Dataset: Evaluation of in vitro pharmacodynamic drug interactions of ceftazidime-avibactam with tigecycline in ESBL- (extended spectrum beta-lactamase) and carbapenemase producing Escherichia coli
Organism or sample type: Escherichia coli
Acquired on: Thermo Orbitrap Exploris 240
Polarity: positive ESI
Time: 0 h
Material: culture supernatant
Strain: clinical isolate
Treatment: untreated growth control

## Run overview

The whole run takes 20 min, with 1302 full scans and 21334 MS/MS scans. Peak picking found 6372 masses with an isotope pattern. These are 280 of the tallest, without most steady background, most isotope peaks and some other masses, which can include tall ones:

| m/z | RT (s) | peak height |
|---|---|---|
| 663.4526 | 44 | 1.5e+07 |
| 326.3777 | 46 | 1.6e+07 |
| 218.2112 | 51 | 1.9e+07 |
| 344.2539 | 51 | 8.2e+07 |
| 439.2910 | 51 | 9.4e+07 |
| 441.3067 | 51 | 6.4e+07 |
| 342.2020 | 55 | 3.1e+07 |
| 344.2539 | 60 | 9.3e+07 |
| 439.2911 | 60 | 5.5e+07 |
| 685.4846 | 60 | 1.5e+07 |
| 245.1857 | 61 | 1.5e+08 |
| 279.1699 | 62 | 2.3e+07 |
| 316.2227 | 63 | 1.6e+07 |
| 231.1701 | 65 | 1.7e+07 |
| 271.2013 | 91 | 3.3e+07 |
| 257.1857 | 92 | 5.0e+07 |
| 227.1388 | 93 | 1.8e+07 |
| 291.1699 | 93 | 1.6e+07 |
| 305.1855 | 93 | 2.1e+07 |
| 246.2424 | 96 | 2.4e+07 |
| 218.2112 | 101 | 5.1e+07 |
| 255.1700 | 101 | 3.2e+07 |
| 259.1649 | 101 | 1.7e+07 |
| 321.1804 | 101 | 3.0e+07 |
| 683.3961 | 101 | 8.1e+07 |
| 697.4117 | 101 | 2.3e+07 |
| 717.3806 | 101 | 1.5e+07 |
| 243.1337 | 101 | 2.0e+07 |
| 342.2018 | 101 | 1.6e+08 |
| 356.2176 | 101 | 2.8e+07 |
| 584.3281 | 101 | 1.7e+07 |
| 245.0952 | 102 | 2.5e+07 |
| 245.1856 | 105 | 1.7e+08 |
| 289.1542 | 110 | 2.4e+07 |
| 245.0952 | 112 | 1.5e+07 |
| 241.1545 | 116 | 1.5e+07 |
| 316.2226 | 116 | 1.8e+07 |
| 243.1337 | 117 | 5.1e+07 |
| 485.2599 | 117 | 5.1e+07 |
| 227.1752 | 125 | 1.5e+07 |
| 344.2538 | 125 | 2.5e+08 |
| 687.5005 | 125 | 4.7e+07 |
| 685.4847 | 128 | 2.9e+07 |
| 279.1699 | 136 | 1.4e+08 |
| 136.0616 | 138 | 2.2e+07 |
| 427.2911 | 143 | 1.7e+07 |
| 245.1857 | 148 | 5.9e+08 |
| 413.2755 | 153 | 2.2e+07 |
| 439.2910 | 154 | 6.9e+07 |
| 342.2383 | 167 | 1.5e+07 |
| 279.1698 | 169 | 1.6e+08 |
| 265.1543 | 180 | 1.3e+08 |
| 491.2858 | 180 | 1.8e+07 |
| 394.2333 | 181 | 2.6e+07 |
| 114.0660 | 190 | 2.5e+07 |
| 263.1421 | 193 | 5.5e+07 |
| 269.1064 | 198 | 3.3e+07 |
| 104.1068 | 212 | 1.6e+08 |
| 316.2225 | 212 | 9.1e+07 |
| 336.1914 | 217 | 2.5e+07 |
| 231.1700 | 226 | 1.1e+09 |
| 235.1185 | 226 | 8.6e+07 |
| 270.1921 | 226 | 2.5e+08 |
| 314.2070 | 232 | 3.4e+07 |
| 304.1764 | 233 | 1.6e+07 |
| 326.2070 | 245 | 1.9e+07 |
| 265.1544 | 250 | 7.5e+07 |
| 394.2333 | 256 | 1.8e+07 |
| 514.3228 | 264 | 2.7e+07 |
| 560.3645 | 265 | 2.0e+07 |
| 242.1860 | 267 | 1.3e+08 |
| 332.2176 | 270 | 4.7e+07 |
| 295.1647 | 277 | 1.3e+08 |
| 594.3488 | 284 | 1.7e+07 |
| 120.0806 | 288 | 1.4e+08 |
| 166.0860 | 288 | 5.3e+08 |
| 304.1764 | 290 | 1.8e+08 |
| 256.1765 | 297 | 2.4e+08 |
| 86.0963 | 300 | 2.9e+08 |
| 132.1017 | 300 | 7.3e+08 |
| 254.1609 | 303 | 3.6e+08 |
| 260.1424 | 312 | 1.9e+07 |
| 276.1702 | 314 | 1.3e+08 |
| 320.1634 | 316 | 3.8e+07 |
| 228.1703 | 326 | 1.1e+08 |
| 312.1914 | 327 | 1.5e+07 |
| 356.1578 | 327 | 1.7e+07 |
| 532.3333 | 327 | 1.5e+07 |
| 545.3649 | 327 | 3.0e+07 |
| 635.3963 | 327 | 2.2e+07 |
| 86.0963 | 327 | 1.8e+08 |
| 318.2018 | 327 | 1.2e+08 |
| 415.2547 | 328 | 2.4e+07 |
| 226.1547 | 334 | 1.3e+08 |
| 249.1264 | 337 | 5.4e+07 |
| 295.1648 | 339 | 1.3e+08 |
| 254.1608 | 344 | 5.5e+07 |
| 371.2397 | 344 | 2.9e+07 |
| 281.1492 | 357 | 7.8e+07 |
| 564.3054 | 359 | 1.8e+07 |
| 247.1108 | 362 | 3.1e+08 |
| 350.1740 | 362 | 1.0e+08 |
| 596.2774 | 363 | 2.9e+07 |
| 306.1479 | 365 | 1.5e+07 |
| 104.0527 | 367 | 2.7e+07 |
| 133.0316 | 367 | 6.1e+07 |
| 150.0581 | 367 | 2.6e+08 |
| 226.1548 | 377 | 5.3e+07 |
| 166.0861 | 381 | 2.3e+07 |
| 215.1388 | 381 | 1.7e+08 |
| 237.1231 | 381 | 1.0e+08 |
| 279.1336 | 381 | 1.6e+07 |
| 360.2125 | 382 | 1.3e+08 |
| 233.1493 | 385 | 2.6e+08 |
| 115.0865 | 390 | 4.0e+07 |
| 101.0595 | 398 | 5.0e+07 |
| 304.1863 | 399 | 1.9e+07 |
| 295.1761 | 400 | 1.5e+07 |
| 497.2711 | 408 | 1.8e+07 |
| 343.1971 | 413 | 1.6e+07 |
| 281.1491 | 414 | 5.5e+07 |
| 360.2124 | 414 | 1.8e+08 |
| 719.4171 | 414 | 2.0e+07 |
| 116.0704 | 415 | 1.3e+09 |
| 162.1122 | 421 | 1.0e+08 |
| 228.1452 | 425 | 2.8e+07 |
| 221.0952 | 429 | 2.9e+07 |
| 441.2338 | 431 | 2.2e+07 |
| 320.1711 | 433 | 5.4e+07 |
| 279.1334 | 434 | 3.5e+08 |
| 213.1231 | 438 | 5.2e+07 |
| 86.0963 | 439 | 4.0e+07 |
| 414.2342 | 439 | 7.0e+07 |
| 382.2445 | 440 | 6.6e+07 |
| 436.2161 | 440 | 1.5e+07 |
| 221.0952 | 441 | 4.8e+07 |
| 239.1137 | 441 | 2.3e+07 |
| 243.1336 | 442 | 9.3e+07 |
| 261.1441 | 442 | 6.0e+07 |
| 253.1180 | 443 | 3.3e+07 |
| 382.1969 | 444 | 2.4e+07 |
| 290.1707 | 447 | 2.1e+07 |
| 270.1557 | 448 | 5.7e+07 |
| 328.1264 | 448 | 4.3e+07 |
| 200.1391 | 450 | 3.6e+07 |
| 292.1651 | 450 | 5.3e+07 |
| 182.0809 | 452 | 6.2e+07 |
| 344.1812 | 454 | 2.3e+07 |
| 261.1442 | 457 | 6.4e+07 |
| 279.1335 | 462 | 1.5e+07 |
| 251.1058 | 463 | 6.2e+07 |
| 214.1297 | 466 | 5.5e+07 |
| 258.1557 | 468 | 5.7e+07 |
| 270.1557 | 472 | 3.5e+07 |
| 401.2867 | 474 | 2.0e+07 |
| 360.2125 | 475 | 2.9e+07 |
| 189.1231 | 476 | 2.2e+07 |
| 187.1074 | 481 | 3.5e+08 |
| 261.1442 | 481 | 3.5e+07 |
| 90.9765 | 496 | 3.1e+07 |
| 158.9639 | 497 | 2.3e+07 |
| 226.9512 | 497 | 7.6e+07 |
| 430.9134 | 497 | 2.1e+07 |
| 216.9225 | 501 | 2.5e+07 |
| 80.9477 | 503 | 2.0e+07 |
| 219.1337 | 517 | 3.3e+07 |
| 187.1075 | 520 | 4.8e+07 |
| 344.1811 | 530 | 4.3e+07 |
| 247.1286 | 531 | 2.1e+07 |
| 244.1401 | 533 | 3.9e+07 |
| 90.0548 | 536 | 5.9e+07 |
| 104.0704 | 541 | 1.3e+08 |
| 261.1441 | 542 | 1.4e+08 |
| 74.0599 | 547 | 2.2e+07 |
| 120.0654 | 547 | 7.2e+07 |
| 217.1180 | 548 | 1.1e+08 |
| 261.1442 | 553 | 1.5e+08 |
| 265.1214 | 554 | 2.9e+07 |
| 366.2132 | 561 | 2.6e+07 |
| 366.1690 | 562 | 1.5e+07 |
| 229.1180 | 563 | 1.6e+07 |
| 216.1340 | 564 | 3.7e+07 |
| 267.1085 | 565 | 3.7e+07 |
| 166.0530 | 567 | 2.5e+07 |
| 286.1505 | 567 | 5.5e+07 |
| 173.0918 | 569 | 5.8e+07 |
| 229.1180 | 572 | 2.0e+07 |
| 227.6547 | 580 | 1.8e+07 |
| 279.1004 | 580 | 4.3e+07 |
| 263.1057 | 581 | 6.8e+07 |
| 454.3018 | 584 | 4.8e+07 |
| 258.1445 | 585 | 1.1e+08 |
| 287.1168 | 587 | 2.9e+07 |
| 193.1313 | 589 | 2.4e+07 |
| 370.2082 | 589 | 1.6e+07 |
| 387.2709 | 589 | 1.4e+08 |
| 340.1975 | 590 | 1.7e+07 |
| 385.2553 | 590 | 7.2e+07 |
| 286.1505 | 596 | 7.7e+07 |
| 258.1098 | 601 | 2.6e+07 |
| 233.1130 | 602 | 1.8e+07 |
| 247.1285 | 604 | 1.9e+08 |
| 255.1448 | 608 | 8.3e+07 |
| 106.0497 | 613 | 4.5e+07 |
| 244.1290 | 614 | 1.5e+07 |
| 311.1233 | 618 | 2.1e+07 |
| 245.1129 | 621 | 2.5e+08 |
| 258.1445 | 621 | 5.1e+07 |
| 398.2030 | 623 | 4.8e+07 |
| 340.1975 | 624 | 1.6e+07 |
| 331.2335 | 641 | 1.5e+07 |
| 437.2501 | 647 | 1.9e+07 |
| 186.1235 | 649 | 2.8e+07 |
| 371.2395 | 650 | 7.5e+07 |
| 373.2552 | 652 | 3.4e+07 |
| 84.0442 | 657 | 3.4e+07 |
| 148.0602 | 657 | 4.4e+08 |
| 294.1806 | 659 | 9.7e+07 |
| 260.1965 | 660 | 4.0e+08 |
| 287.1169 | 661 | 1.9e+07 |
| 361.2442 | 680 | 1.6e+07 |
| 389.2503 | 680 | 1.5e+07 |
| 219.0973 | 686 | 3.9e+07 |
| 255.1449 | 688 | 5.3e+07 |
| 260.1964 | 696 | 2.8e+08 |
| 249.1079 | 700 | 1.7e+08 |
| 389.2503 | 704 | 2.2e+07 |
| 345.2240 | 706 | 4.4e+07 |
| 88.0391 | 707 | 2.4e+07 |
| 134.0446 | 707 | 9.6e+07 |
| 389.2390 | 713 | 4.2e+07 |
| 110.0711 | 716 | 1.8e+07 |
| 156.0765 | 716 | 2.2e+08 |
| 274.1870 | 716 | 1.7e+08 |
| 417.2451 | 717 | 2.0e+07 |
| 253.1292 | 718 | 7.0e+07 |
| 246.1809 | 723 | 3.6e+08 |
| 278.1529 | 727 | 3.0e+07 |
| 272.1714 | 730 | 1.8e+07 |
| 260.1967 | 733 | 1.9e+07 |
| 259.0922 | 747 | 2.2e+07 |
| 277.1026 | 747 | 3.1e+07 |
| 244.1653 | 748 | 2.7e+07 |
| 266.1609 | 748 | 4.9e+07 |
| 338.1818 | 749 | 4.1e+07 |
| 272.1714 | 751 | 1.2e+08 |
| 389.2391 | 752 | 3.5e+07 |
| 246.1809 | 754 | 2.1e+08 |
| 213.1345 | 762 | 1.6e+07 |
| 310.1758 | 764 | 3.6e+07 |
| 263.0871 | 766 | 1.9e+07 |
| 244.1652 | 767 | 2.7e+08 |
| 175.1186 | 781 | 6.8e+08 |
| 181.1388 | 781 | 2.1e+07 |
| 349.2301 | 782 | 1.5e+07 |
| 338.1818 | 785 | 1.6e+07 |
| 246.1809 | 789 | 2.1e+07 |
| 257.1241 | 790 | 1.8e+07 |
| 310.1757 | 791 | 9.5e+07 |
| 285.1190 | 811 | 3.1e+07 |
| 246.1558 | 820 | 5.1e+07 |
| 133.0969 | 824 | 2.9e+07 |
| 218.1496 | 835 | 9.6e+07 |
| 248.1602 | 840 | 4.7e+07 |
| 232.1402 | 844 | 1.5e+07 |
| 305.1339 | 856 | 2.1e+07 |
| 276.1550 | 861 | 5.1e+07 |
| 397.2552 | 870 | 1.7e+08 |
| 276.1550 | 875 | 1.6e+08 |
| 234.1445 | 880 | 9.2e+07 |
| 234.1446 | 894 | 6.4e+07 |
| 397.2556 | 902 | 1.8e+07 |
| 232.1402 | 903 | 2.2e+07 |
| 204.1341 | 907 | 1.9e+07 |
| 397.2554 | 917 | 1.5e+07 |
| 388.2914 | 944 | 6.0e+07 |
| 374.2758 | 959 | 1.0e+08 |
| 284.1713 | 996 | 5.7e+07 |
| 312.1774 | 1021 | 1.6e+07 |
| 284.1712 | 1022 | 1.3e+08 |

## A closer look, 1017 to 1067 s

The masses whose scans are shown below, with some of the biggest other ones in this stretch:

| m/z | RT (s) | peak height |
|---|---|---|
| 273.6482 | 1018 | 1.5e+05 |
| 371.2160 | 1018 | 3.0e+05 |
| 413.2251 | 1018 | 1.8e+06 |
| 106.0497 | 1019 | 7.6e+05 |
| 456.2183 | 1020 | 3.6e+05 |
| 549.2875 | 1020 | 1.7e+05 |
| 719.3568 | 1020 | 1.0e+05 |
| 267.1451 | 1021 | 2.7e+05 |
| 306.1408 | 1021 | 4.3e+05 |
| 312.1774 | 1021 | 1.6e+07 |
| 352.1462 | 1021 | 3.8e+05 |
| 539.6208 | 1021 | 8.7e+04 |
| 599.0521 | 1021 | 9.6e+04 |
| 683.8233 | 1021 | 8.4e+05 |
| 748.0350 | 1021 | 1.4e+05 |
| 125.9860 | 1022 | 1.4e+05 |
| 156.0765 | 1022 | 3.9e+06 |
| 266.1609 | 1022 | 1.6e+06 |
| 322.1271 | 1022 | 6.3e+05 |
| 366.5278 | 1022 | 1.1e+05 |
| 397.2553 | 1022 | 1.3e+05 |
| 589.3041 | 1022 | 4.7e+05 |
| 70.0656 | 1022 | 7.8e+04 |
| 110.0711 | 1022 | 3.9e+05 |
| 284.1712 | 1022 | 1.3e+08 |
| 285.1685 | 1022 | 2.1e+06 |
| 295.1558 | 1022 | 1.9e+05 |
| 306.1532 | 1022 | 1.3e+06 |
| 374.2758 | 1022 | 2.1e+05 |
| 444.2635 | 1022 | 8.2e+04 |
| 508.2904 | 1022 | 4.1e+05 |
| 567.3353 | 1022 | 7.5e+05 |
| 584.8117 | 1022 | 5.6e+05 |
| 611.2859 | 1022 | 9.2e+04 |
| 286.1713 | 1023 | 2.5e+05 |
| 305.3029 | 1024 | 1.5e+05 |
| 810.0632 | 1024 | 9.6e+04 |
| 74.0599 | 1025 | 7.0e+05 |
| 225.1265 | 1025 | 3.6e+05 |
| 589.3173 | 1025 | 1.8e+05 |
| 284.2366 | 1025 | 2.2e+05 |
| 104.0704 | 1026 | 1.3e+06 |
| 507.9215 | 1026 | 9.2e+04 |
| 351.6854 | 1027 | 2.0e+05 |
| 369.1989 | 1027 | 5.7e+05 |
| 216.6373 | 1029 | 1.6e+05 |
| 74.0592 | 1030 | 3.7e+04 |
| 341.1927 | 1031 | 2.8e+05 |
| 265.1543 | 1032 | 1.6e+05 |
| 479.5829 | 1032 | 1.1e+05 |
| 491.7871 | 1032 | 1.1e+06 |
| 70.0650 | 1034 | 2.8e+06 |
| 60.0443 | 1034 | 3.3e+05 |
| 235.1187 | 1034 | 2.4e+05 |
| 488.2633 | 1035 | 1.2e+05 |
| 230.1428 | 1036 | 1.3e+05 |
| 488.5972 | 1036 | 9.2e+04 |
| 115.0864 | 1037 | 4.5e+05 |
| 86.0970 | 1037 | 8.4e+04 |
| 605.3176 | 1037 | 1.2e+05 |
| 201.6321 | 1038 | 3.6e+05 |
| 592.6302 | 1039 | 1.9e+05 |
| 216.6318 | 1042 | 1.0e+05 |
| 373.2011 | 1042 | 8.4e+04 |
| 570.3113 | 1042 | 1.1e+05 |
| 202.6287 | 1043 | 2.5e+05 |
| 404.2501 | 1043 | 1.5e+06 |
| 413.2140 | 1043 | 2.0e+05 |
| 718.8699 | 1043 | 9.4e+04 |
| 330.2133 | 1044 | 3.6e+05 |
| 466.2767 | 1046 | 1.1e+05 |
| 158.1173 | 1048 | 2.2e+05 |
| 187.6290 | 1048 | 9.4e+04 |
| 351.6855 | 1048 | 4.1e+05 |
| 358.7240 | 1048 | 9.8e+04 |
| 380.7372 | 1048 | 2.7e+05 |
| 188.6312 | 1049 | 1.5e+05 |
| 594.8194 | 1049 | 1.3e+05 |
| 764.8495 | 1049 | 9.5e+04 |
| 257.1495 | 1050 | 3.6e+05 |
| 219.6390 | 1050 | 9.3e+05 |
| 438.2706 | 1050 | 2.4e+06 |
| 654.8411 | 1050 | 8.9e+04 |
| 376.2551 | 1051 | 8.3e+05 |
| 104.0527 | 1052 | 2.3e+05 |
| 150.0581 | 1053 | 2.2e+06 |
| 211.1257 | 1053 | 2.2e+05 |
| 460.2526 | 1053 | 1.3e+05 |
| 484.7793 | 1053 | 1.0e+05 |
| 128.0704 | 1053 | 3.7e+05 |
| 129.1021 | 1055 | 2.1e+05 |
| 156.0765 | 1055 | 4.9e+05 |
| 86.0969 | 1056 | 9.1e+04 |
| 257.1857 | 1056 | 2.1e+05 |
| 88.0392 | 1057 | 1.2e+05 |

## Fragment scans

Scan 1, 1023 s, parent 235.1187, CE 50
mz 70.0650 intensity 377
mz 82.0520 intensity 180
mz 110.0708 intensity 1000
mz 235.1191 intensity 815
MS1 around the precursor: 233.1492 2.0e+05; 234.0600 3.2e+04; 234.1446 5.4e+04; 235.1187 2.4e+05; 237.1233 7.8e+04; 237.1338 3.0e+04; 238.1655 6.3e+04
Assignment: Likely Cyclo(his-pro), O=C1C(Cc2cnc[nH]2)N=C(O)C2CCCN12 (C11H14N4O2, [M+H]+).
Possible structures for C11H14N4O2 [M+H]+ (probability):
  0.85 Cyclo(his-pro), O=C1C(Cc2cnc[nH]2)N=C(O)C2CCCN12
  0.15 none of these
Assigned peaks:
  235.1191 C11H15N4O2+ precursor
  110.0708 C5H8N3+ histidine immonium
  70.0650 C4H8N+ pyrrolinium (proline/pyrrolidine immonium)

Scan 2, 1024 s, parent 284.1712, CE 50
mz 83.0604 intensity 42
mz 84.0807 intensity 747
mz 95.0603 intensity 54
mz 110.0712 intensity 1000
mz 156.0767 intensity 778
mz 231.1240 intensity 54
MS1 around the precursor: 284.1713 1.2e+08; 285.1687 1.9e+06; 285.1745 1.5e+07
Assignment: [M+H]+ of C12H21N5O3; probably lysylhistidine, NCCCCC(N)C(=O)NC(Cc1cnc[nH]1)C(=O)O or a near isomer.
Assigned peaks:
  231.1240 C12H15N4O+ (2 H2O + NH3 lost)
  156.0767 C6H10N3O2+
  110.0712 C5H8N3+
  95.0603 C5H7N2+
  84.0807 C5H10N+
  83.0604 C4H7N2+

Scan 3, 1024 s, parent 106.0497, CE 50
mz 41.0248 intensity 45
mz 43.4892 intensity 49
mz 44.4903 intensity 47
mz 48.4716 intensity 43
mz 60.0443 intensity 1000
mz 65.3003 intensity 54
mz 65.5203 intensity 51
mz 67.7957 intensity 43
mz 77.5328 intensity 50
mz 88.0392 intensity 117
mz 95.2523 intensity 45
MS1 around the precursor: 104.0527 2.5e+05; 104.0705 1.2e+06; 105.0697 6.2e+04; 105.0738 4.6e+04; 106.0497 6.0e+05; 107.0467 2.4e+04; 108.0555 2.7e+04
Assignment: C3H8NO3+; most likely C3H7NO3 as [M+H]+. No structure assigned.
Possible structures for C3H7NO3 [M+H]+ (probability):
  0.43 SERINE, NC(CO)C(=O)O
  0.10 1-amino-1,3-dihydroxypropan-2-one, NC(O)C(=O)CO
  0.47 none of these
Assigned peaks:
  88.0392 C3H6NO2+ (H2O lost)
  60.0443 C2H6NO+ (CH2O2 lost)

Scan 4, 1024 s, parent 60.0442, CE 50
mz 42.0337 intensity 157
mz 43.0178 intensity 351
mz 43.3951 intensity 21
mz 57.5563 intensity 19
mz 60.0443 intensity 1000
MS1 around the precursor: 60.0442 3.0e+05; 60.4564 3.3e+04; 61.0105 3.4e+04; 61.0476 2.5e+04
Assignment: Tentatively Acetamide, CC(N)=O or a related isomer (C2H5NO, [M+H]+).
Possible structures for C2H5NO [M+H]+ (probability):
  0.48 Acetamide, CC(N)=O
  0.52 none of these
Assigned peaks:
  60.0443 C2H6NO+ precursor
  43.0178 C2H3O+ (NH3 lost)
  42.0337 C2H4N+ (H2O lost)

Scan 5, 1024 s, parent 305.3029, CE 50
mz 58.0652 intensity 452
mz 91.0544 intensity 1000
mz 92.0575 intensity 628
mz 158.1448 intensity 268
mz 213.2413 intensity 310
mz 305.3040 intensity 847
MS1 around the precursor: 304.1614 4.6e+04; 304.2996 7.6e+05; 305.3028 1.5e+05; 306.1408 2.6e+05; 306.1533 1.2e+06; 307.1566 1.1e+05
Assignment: Benzododecinium, CCCCCCCCCCCC[N+](C)(C)Cc1ccccc1 or a close isomer (C21H38N, [M]+). The selected precursor is its M+1 isotope peak.

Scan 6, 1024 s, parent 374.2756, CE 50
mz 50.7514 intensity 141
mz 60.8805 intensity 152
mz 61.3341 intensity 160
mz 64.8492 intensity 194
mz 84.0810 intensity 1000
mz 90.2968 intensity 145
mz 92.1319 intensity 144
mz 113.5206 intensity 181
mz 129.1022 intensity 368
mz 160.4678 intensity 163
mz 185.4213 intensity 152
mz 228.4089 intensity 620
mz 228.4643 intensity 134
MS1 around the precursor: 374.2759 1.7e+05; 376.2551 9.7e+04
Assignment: C17H36N5O4+; most likely C17H35N5O4 as [M+H]+. No structure assigned. Much of the strong signal is not assigned to this ion.

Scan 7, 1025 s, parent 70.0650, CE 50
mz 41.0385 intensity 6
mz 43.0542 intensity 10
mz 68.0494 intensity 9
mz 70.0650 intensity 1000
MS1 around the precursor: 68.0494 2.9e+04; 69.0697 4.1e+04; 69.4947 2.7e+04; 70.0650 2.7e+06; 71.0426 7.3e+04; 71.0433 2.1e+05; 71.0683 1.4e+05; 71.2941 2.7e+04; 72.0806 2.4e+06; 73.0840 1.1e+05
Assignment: The ion is C4H8N+. Possibly formed in the source.
Assigned peaks:
  70.0650 C4H8N+ precursor
  43.0542 C3H7+ (HCN lost)
  41.0385 C3H5+ (CH3N lost)

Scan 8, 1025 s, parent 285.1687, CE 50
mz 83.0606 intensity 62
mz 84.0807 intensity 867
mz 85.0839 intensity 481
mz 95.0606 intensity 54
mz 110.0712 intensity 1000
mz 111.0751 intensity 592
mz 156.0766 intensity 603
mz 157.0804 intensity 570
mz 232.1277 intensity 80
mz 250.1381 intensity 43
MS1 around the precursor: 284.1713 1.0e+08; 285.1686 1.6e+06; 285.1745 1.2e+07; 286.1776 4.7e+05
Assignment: Small ions: 156.0766 C6H10N3O2+, 110.0712 C5H8N3+, 95.0606 C5H7N2+, 84.0807 C5H10N+, 83.0606 C4H7N2+. The spectrum may be mixed.

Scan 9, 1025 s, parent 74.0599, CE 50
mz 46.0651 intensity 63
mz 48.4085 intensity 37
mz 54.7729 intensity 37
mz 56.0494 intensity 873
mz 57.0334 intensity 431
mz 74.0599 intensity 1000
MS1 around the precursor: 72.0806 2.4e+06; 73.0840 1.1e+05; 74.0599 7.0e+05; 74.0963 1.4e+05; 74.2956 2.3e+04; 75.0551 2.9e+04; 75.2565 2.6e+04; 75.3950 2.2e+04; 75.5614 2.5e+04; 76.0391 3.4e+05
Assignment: C3H8NO+; most likely C3H7NO as [M+H]+. No structure assigned.
Possible structures for C3H7NO [M+H]+ (probability):
  0.39 Aminoacetone, CC(=O)CN
  0.09 Propanamide, CCC(N)=O
  0.03 2-aminoprop-2-en-1-ol, C=C(N)CO
  0.49 none of these
Assigned peaks:
  74.0599 C3H8NO+ precursor
  57.0334 C3H5O+ (NH3 lost)
  56.0494 C3H6N+ (H2O lost)
  46.0651 C2H8N+ (CO lost)

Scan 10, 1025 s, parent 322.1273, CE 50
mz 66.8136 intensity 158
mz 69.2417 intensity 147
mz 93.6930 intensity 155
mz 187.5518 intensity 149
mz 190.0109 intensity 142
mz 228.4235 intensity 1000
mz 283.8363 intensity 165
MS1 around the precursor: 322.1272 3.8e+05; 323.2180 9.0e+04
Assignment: Appears at about the same time as scan 2, and the two masses fit one molecule, C12H21N5O3, as [M+H]+ there and [M+K]+ here. The ion is then C12H21KN5O3+.

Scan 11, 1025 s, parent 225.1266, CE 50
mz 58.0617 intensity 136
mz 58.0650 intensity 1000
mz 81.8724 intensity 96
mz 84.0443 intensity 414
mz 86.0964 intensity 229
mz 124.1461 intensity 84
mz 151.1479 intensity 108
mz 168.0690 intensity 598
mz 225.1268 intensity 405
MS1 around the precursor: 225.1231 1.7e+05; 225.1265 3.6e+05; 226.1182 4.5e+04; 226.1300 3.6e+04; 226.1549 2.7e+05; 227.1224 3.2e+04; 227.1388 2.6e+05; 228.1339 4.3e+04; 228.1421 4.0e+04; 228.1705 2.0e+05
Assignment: The ion is C8H21N2O3S+. Likely class: Organic sulfonic acids and derivatives. This scan alone may not settle the call.
Assigned peaks:
  225.1268 C8H21N2O3S+ precursor
  168.0690 C5H14NO3S+ (C3H7N lost)
  86.0964 C5H12N+
  84.0443 C4H6NO+
  58.0650 C3H8N+

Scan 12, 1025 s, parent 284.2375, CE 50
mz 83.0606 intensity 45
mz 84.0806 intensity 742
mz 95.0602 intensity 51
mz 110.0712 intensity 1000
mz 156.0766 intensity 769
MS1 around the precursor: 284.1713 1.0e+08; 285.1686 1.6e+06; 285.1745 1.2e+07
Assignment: Small ions: 84.0806 C5H10N+. The spectrum may be mixed.

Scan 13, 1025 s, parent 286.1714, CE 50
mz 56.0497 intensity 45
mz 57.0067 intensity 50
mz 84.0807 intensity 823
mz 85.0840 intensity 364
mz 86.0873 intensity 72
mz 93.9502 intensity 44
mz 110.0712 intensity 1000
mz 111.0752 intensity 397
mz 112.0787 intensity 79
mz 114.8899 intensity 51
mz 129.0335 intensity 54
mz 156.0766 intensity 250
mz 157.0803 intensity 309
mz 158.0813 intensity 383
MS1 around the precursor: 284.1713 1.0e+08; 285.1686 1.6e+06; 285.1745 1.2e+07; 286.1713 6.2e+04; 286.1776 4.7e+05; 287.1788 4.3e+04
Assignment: Small ions: 110.0712 C5H8N3+, 84.0807 C5H10N+. The spectrum may be mixed.

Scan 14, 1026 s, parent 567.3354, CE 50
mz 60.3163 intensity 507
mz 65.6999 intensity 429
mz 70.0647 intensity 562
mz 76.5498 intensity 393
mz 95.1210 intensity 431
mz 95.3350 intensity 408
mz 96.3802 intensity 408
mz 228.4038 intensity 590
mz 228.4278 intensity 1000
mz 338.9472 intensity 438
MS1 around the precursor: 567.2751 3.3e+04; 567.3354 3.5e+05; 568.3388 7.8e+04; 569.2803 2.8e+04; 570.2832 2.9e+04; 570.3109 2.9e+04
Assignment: The ion is C24H43N10O6+. Another ion of the same compound would help confirm this. Much of the strong signal is not assigned to this ion.

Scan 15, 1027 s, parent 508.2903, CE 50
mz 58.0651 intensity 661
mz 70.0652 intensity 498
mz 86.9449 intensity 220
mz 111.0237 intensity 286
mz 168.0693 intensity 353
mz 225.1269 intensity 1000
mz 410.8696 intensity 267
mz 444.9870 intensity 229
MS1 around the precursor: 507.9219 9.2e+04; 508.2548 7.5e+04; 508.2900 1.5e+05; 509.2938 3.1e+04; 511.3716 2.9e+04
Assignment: Small ions: 70.0652 C4H8N+, 58.0651 C3H8N+. Candidate ion formulas, none certain: C19H48N3O8P2+, score 0.30. The spectrum may be mixed.

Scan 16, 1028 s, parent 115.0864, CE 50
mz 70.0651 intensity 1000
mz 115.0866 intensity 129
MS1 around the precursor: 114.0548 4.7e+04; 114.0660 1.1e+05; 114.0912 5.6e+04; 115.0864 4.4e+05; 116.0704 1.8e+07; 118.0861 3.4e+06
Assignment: The ion is C5H11N2O+. This scan alone may not settle the call.
Possible structures for C5H10N2O [M+H]+ (probability):
  0.22 prolinamide, NC(=O)C1CCCN1
  0.78 none of these
Assigned peaks:
  115.0866 C5H11N2O+ precursor
  70.0651 C4H8N+ (CH3NO lost)

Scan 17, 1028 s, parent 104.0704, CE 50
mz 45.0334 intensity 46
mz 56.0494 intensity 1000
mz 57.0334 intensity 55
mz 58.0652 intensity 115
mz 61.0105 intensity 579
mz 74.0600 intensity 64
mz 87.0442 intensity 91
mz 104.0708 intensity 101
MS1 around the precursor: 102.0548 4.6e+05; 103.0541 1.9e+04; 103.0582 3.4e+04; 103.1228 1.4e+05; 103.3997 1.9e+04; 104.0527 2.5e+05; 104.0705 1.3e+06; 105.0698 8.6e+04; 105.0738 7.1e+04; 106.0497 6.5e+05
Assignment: C4H10NO2+; most likely C4H9NO2 as [M+H]+. No structure assigned.
Possible structures for C4H9NO2 [M+H]+ (probability):
  0.11 (3-aminooxetan-3-yl)methanol, NC1(CO)COC1
  0.89 none of these
Assigned peaks:
  104.0708 C4H10NO2+ precursor
  87.0442 C4H7O2+ (NH3 lost)
  74.0600 C3H8NO+ (CH2O lost)
  58.0652 C3H8N+ (CH2O2 lost)
  57.0334 C3H5O+ (CH5NO lost)
  56.0494 C3H6N+ (CH4O2 lost)
  45.0334 C2H5O+ (C2H5NO lost)

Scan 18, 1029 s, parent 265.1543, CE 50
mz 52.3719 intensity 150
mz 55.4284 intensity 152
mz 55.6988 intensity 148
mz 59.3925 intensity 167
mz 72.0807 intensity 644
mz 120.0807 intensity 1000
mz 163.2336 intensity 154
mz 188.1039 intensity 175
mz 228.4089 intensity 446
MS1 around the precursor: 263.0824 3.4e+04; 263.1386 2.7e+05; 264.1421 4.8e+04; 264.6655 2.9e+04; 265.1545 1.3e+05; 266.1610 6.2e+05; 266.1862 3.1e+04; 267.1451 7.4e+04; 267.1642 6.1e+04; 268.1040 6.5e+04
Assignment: Ion formula probably C14H21N2O3+.
Possible structures for C14H20N2O3 [M+H]+ (probability):
  0.20 Valylphenylalanine, CC(C)C(N)C(=O)NC(Cc1ccccc1)C(=O)O
  0.06 Phenylalanylvaline, CC(C)C(NC(=O)C(N)Cc1ccccc1)C(=O)O
  0.74 none of these
Assigned peaks:
  120.0807 C8H10N+
  72.0807 C4H10N+

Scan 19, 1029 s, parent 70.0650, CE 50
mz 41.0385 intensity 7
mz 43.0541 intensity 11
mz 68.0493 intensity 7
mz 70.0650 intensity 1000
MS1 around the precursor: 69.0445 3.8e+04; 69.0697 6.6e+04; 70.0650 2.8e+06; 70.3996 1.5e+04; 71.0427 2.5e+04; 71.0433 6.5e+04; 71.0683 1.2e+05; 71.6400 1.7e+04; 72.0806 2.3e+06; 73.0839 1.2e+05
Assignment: The ion is C4H8N+.
Assigned peaks:
  70.0650 C4H8N+ precursor
  43.0541 C3H7+ (HCN lost)
  41.0385 C3H5+ (CH3N lost)

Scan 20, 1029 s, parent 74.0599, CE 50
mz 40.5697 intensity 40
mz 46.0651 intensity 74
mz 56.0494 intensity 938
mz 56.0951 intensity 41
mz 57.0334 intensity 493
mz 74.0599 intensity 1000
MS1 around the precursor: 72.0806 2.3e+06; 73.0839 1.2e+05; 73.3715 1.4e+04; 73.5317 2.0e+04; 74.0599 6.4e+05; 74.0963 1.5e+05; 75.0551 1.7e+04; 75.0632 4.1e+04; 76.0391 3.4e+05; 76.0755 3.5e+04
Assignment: C3H8NO+; most likely C3H7NO as [M+H]+. No structure assigned.
Possible structures for C3H7NO [M+H]+ (probability):
  0.39 Aminoacetone, CC(=O)CN
  0.09 Propanamide, CCC(N)=O
  0.03 2-aminoprop-2-en-1-ol, C=C(N)CO
  0.49 none of these
Assigned peaks:
  74.0599 C3H8NO+ precursor
  57.0334 C3H5O+ (NH3 lost)
  56.0494 C3H6N+ (H2O lost)
  46.0651 C2H8N+ (CO lost)

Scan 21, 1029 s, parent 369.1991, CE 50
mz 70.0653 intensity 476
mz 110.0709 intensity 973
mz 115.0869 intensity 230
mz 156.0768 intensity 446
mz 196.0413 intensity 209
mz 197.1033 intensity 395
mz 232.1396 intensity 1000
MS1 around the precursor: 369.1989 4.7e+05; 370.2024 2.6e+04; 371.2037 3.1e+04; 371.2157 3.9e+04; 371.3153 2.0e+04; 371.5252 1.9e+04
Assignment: C14H25N8O4+; most likely C14H24N8O4 as [M+H]+. No structure assigned. Likely class: Polypeptides.
Possible structures for C14H24N8O4 [M+H]+ (probability):
  0.14 NCC(=O)NC(CCCN=C(N)N)C(=O)NC(Cc1cnc[nH]1)C(=O)O
  0.09 NC(N)=NCCCC(N)C(=O)NCC(=O)NC(Cc1cnc[nH]1)C(=O)O
  0.77 none of these
Assigned peaks:
  232.1396 C8H18N5O3+
  197.1033 C8H13N4O2+
  156.0768 C6H10N3O2+
  115.0869 C5H11N2O+
  110.0709 C5H8N3+
  70.0653 C4H8N+

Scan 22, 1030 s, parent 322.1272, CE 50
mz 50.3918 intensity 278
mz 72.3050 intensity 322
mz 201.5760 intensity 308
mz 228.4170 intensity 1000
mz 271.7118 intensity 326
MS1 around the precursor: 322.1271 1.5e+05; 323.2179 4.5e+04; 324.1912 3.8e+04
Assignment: Comes out with scan 2, and the two masses fit one molecule, C12H21N5O3, as [M+H]+ there and [M+K]+ here. That would make the ion C12H21KN5O3+.

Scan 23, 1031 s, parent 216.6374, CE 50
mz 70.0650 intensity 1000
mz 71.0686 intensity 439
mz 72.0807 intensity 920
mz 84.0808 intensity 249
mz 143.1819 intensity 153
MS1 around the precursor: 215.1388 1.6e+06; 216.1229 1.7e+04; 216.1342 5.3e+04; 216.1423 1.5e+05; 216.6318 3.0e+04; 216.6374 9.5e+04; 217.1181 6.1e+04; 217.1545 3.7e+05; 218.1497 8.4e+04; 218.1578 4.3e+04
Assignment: No confident match or formula. The spectrum may be mixed.

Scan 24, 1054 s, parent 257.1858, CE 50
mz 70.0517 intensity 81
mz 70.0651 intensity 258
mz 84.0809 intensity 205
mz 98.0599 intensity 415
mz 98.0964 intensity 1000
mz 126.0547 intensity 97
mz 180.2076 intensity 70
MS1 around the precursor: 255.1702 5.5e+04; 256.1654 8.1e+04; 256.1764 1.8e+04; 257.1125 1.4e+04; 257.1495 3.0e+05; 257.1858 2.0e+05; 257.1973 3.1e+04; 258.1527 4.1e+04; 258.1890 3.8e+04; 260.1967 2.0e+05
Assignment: The ion is C13H25N2O3+.
Assigned peaks:
  126.0547 C6H8NO2+
  98.0964 C6H12N+
  98.0599 C5H8NO+
  84.0809 C5H10N+
  70.0651 C4H8N+

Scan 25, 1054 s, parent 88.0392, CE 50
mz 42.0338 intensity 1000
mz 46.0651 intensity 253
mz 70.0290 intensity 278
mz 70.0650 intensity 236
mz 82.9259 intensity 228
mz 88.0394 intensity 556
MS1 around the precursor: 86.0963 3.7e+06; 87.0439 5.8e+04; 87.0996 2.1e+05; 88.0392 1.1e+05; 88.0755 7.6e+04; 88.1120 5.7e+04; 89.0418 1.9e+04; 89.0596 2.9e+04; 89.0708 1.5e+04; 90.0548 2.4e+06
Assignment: Neutral losses: CH2O2 to 42.0338. Small ions: 70.0290 C3H4NO+, 42.0338 C2H4N+. The spectrum may be mixed.

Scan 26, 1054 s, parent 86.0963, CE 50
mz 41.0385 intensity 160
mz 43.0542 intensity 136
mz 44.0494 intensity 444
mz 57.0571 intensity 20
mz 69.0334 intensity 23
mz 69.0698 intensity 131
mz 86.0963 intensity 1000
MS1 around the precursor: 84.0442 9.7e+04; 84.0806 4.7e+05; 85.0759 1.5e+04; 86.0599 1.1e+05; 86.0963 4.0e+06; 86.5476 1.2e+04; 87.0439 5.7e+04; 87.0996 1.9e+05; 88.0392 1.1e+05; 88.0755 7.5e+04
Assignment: The ion is C5H12N+.
Assigned peaks:
  86.0963 C5H12N+ precursor
  69.0698 C5H9+ (NH3 lost)
  44.0494 C2H6N+ (C3H6 lost)
  43.0542 C3H7+ (C2H5N lost)
  41.0385 C3H5+ (C2H7N lost)

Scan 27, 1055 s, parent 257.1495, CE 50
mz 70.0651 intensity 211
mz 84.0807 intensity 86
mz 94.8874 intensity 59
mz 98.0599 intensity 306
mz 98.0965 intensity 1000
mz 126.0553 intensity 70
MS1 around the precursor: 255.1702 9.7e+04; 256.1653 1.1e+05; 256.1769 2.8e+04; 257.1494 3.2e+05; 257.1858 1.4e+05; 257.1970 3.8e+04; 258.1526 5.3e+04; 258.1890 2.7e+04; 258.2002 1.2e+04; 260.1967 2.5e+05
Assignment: C12H21N2O4+; most likely C12H20N2O4 as [M+H]+. No structure assigned.
Possible structures for C12H20N2O4 [M+H]+ (probability):
  0.10 CCC(C)C(NC(=O)CN1CCCC1=O)C(=O)O
  0.06 CC(C)CC(NC(=O)C1CCCN1C=O)C(=O)O (in silico)
  0.05 CCC(C)C(NC(=O)C1CCCN1C=O)C(=O)O (in silico)
  0.03 CC(C)CC(NC(=O)CN1CCCC1=O)C(=O)O
  0.76 none of these
Assigned peaks:
  126.0553 C6H8NO2+
  98.0965 C6H12N+
  98.0599 C5H8NO+
  84.0807 C5H10N+
  70.0651 C4H8N+

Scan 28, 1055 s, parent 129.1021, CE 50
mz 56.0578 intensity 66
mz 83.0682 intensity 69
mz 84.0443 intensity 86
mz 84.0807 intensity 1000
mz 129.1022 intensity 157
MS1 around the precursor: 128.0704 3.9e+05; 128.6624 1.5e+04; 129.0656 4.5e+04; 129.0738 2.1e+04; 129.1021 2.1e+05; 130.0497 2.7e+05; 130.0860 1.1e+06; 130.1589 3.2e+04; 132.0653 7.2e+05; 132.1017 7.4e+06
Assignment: The ion is C6H13N2O+. Possibly formed in the source.
Assigned peaks:
  129.1022 C6H13N2O+ precursor
  84.0807 C5H10N+ (CH3NO lost)
  84.0443 C4H6NO+ (C2H7N lost)

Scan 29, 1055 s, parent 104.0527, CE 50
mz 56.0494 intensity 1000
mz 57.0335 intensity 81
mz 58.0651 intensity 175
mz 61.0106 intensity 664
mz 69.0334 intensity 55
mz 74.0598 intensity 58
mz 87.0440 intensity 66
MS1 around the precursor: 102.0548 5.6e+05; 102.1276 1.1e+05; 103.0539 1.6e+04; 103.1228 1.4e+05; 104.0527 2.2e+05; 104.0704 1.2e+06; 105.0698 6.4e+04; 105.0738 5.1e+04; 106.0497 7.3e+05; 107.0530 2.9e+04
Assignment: The ion is C4H10NS+. Possibly formed in the source.
Assigned peaks:
  61.0106 C2H5S+ (C2H5N lost)
  58.0651 C3H8N+ (CH2S lost)
  56.0494 C3H6N+ (CH4S lost)

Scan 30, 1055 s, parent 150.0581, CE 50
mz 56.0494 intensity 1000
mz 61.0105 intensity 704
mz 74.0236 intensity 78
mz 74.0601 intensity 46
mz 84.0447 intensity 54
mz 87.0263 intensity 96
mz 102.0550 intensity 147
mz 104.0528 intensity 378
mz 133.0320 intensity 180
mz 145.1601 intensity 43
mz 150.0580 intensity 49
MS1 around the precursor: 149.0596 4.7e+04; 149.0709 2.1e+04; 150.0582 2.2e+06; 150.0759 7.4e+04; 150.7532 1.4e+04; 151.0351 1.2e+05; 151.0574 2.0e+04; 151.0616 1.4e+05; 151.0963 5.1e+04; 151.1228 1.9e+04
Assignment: Putatively Methionine (C5H11NO2S, [M+H]+): CSCCC(N)C(=O)O.
Assigned peaks:
  150.0580 C5H12NO2S+ precursor
  133.0320 C5H9O2S+ (NH3 lost)
  104.0528 C4H10NS+ (CH2O2 lost)
  102.0550 C4H8NO2+ (CH4S lost)
  87.0263 C4H7S+ (CH5NO2 lost)
  84.0447 C4H6NO+
  74.0601 C3H8NO+ (C2H4OS lost)
  74.0236 C2H4NO2+ (C3H8S lost)
  61.0105 C2H5S+ (C3H7NO2 lost)
  56.0494 C3H6N+ (C2H6O2S lost)

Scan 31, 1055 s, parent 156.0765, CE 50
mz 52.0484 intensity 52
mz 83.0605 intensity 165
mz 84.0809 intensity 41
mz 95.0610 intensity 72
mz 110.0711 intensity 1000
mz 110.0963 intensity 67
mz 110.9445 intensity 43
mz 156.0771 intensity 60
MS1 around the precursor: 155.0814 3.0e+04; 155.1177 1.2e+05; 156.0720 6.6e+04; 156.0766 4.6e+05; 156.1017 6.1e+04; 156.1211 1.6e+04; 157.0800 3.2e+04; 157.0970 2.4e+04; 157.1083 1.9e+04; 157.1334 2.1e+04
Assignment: The ion is C6H10N3O2+.
Assigned peaks:
  156.0771 C6H10N3O2+ precursor
  110.0711 C5H8N3+ (CH2O2 lost)
  95.0610 C5H7N2+ (CH3NO2 lost)
  84.0809 C5H10N+ (CN2O2 lost)
  83.0605 C4H7N2+ (C2H3NO2 lost)

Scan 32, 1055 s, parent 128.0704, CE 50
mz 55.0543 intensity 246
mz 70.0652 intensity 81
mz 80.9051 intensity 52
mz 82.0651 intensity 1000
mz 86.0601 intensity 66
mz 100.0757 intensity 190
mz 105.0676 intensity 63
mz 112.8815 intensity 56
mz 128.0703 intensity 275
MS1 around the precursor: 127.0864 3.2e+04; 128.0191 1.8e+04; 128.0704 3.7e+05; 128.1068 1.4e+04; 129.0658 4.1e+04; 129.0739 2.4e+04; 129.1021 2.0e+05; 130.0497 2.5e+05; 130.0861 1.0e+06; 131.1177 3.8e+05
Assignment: The ion is C6H10NO2+.
Assigned peaks:
  128.0703 C6H10NO2+ precursor
  100.0757 C5H10NO+ (CO lost)
  86.0601 C4H8NO+ (C2H2O lost)
  82.0651 C5H8N+ (CH2O2 lost)
  70.0652 C4H8N+ (C2H2O2 lost)
  55.0543 C4H7+ (C2H3NO2 lost)

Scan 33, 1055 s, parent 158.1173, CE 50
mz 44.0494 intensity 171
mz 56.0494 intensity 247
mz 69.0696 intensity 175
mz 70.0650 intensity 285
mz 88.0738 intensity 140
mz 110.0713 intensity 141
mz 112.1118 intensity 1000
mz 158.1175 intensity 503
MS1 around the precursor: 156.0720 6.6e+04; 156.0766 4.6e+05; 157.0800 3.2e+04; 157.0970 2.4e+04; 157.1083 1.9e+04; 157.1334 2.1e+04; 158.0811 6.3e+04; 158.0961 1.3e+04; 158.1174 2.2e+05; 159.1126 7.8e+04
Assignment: C8H16NO2+; most likely C8H15NO2 as [M+H]+. No structure assigned. Likely class: Carboxylic acids and derivatives.
Possible structures for C8H15NO2 [M+H]+ (probability):
  0.19 2-(ethenylamino)-4-methylpentanoic acid, C=CNC(CC(C)C)C(=O)O
  0.09 2-methyl-4-(2-methylpropyl)-1,3-oxazolidin-5-one, CC(C)CC1NC(C)OC1=O
  0.06 2-(pentylideneamino)propanoic acid, CCCCC=NC(C)C(=O)O
  0.05 C=CNC(C(=O)O)C(C)CC (in silico)
  0.61 none of these
Assigned peaks:
  158.1175 C8H16NO2+ precursor
  112.1118 C7H14N+ (CH2O2 lost)
  70.0650 C4H8N+ (C4H8O2 lost)
  69.0696 C5H9+ (C3H7NO2 lost)
  56.0494 C3H6N+
  44.0494 C2H6N+

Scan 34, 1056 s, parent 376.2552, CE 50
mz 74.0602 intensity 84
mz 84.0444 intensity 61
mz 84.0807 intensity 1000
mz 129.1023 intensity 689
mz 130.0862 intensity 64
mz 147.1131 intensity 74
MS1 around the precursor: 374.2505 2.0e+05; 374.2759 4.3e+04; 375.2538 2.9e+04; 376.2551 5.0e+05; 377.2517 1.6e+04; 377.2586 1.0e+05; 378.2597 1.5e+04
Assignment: C16H34N5O5+; most likely C16H33N5O5 as [M+H]+. No structure assigned. Likely class: Polypeptides.
Possible structures for C16H33N5O5 [M+H]+ (probability):
  0.21 lysylthreonyllysine, CC(O)C(NC(=O)C(N)CCCCN)C(=O)NC(CCCCN)C(=O)O
  0.06 threonyllysyllysine, CC(O)C(N)C(=O)NC(CCCCN)C(=O)NC(CCCCN)C(=O)O
  0.73 none of these
Assigned peaks:
  147.1131 C6H15N2O2+
  130.0862 C6H12NO2+
  129.1023 C6H13N2O+
  84.0807 C5H10N+
  84.0444 C4H6NO+
  74.0602 C3H8NO+

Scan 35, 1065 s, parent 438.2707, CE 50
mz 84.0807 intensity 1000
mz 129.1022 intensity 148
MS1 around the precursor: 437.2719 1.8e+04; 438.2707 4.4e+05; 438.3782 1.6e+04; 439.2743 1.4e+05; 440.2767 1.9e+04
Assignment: C21H36N5O5+; most likely C21H35N5O5 as [M+H]+. No structure assigned. This scan alone may not settle the call.
Possible structures for C21H35N5O5 [M+H]+ (probability):
  0.25 Lysyl-tyrosyl-lysine acetate, NCCCCC(N)C(=O)NC(Cc1ccc(O)cc1)C(=O)NC(CCCCN)C(=O)O
  0.22 Lys-Lys-Tyr, NCCCCC(N)C(=O)NC(CCCCN)C(=O)NC(Cc1ccc(O)cc1)C(=O)O
  0.53 none of these
Assigned peaks:
  129.1022 C6H13N2O+
  84.0807 C5H10N+

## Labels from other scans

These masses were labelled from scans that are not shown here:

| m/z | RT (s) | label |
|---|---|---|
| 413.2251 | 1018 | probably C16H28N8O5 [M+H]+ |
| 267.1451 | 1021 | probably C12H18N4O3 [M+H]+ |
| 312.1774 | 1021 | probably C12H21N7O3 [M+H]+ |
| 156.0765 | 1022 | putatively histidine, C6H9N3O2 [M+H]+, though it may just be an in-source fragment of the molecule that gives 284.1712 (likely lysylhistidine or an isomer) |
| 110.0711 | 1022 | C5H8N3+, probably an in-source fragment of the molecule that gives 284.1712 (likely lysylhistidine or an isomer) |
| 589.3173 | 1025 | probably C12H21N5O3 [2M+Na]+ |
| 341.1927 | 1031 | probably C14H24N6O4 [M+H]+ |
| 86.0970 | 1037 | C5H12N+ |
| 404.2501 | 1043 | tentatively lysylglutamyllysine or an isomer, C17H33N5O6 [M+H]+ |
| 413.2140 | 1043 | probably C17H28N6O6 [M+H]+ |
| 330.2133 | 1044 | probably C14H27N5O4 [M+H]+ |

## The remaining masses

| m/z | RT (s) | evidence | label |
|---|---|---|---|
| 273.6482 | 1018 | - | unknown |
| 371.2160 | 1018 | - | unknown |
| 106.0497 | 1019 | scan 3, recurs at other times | probably C3H7NO3 [M+H]+ (perhaps background, or a peak's tail) |
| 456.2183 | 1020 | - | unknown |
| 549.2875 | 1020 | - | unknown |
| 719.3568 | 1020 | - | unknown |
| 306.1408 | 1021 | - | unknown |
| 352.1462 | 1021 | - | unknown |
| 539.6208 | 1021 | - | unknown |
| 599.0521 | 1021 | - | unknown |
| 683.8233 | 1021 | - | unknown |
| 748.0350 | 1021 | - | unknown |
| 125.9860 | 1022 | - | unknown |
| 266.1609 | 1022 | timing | probably [M+H-H2O]+ of the molecule that gives 284.1712 (likely lysylhistidine or an isomer) |
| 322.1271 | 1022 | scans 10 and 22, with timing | probably [M+K]+ of the molecule that gives 284.1712 (likely lysylhistidine or an isomer) |
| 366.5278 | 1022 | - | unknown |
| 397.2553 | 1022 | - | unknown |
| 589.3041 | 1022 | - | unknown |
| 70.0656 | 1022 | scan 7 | C4H8N+ |
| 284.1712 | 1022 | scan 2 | likely lysylhistidine or an isomer, C12H21N5O3 [M+H]+ |
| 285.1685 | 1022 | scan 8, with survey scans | probably an isotope peak of 284.1712 |
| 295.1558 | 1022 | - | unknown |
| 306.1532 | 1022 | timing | probably [M+Na]+ of the molecule that gives 284.1712 (likely lysylhistidine or an isomer) |
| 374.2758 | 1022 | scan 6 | probably C17H35N5O4 [M+H]+ (the spectrum may be mixed) |
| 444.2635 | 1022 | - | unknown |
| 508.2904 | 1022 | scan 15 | unknown |
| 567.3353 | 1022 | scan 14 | probably C24H43N10O6+ (the spectrum may be mixed) |
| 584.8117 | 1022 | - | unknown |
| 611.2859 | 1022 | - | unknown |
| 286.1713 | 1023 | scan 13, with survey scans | probably an isotope peak of 284.1712 |
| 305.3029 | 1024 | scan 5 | perhaps an isotope peak of C21H38N+ |
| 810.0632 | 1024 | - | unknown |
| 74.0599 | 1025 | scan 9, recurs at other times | probably C3H7NO [M+H]+ (perhaps background, or a peak's tail) |
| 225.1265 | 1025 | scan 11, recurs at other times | probably C8H21N2O3S+ (perhaps background, or a peak's tail) |
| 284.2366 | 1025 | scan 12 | unknown |
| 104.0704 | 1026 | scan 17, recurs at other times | probably C4H9NO2 [M+H]+ (perhaps background, or a peak's tail) |
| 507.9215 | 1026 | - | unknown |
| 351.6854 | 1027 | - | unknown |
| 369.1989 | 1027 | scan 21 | probably C14H24N8O4 [M+H]+ |
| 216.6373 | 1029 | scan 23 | unknown |
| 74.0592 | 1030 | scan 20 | probably C3H7NO [M+H]+ |
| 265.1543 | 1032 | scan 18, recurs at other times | tentatively C14H21N2O3+ (perhaps background, or a peak's tail) |
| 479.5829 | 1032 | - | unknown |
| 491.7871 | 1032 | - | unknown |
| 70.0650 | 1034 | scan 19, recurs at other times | C4H8N+ (perhaps background, or a peak's tail) |
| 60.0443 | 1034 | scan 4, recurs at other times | tentatively Acetamide or an isomer, C2H5NO [M+H]+ (perhaps background, or a peak's tail) |
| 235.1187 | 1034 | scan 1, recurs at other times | likely Cyclo(his-pro), C11H14N4O2 [M+H]+ (perhaps background, or a peak's tail) |
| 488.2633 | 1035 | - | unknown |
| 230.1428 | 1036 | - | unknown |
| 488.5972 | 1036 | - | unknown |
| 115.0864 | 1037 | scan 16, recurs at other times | probably C5H11N2O+ (perhaps background, or a peak's tail) |
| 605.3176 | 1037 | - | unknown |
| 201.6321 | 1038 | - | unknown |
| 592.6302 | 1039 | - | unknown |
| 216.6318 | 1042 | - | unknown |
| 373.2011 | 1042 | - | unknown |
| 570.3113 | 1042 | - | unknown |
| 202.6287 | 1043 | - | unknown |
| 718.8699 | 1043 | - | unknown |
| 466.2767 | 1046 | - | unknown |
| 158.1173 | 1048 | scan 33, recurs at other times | probably C8H15NO2 [M+H]+ (perhaps background, or a peak's tail) |
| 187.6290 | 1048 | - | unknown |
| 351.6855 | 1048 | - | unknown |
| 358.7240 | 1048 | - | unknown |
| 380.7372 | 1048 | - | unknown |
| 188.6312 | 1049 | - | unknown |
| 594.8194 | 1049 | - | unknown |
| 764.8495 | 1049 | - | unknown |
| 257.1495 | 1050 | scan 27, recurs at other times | probably C12H20N2O4 [M+H]+ (perhaps background, or a peak's tail) |
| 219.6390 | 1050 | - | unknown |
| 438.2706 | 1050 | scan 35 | probably C21H35N5O5 [M+H]+ |
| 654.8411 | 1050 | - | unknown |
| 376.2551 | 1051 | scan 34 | probably C16H33N5O5 [M+H]+ |
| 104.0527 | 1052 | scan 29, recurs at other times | C4H10NS+ (perhaps background, or a peak's tail) |
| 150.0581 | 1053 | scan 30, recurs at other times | putatively Methionine, C5H11NO2S [M+H]+ (perhaps background, or a peak's tail) |
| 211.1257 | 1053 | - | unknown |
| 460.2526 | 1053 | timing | probably [M+Na]+ of the molecule that gives 438.2706 (C21H35N5O5) |
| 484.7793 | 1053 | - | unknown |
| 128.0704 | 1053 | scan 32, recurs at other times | C6H10NO2+ (perhaps background, or a peak's tail) |
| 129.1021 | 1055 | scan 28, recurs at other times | C6H13N2O+ (perhaps background, or a peak's tail) |
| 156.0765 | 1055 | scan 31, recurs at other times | C6H10N3O2+ (perhaps background, or a peak's tail) |
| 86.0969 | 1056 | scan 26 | C5H12N+ |
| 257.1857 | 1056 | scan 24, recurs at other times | C13H25N2O3+ (perhaps background, or a peak's tail) |
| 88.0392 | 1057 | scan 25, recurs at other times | unknown (perhaps background, or a peak's tail) |

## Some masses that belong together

- At 1022 s, 5 masses probably come from one molecule, likely lysylhistidine or an isomer (C12H21N5O3): 284.1712 [M+H]+, 306.1532 [M+Na]+, 322.1271 [M+K]+, 266.1609 [M+H-H2O]+ and 110.0711 fragment.
- At 1050 s, 2 masses probably come from one molecule, C21H35N5O5: 438.2706 [M+H]+ and 460.2526 [M+Na]+.